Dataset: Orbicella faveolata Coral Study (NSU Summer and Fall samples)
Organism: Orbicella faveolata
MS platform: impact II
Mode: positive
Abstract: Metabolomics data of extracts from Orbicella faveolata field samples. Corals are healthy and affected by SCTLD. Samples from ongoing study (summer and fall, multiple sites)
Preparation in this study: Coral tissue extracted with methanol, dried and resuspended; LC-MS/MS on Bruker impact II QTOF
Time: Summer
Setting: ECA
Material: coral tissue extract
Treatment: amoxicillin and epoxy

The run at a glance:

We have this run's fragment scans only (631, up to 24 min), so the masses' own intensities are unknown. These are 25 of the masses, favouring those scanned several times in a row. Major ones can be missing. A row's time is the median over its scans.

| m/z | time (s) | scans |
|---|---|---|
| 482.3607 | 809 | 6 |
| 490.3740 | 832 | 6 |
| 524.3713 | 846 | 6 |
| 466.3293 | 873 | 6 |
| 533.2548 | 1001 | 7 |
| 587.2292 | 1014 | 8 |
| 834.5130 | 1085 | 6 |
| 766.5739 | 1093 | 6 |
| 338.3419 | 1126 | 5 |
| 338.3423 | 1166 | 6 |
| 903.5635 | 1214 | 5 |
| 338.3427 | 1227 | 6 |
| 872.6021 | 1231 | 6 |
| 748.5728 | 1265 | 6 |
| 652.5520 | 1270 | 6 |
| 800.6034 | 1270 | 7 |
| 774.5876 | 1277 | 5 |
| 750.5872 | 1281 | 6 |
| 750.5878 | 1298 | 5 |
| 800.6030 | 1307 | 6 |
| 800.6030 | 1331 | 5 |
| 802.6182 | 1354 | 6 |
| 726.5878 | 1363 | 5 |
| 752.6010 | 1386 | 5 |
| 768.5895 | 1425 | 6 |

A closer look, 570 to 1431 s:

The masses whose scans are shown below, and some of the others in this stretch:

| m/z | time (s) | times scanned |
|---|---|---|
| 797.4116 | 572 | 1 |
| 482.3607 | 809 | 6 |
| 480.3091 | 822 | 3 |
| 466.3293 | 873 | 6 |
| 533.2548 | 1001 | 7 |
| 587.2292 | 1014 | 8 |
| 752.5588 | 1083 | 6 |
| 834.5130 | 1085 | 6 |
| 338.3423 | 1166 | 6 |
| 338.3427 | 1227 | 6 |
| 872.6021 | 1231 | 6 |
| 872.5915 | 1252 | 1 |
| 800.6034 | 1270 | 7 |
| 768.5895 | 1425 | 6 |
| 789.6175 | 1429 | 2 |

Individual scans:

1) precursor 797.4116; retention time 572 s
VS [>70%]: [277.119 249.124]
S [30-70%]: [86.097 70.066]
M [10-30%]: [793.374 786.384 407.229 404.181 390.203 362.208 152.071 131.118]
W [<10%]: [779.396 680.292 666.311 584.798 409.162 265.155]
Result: Tentative composition C40H57N6O11+.
Peaks:
- 779.396 C40H55N6O10+
- 680.292 C34H42N5O10+
- 390.203 C20H28N3O5+
- 277.119 C14H17N2O4+
- 265.155 C14H21N2O3+
- 249.124 C13H17N2O3+
- 152.071 C8H10NO2+
- 131.118 C6H15N2O+
- 86.097 C5H12N+
- 70.066 C4H8N+

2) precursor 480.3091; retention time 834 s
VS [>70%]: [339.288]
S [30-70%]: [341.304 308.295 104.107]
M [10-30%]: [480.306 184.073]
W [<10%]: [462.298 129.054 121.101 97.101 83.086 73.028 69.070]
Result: Ion formula C23H47NO7P+; adduct and structure open.

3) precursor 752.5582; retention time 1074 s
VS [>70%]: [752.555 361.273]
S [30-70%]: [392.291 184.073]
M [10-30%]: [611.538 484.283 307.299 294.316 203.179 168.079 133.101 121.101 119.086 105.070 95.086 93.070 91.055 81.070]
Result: Ranked ion formulas (unconfirmed): C43H79NO7P+, score 0.63. Top candidate: [M+H]+ of C43H78NO7P. If C43H79NO7P+: assigned ions: 484.283 C25H43NO6P+, 361.273 C23H37O3+, 307.299 C21H39O+, 294.316 C20H40N+, 203.179 C15H23+, 168.079 C5H15NO3P+, 133.101 C10H13+, 121.101 C9H13+, 119.086 C9H11+, 105.070 C8H9+, 95.086 C7H11+, 93.070 C7H9+, 91.055 C7H7+, 81.070 C6H9+.

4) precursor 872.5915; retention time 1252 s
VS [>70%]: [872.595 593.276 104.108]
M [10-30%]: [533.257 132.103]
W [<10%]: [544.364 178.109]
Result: Low-mass fragments fit 132.103 C6H14NO2+, 104.108 C5H14NO+.

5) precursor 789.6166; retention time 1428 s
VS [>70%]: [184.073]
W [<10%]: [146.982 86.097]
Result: A weak lead: PC 36:1, C44H86NO8P, [M+H]+. The selected precursor is its M+1 isotope peak.

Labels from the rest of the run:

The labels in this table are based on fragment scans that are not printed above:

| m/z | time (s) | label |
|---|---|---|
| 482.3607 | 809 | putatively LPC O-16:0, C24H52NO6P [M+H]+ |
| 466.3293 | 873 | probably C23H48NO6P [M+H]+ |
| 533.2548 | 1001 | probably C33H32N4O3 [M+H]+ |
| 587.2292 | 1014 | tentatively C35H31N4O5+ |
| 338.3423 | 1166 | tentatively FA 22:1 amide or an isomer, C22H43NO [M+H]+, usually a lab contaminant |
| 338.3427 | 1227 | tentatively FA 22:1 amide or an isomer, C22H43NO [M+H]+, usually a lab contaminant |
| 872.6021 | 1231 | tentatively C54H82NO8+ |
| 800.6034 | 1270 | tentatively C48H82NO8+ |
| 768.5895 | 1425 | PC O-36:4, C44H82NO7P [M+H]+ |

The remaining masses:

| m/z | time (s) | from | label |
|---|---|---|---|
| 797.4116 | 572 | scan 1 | tentatively C40H57N6O11+ |
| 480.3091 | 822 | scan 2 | probably C23H47NO7P+ |
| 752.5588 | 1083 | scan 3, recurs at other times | unknown (perhaps background, or a peak's tail) |
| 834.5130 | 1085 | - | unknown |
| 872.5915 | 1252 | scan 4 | unknown |
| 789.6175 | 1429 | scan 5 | perhaps an isotope peak of C44H87NO8P+ |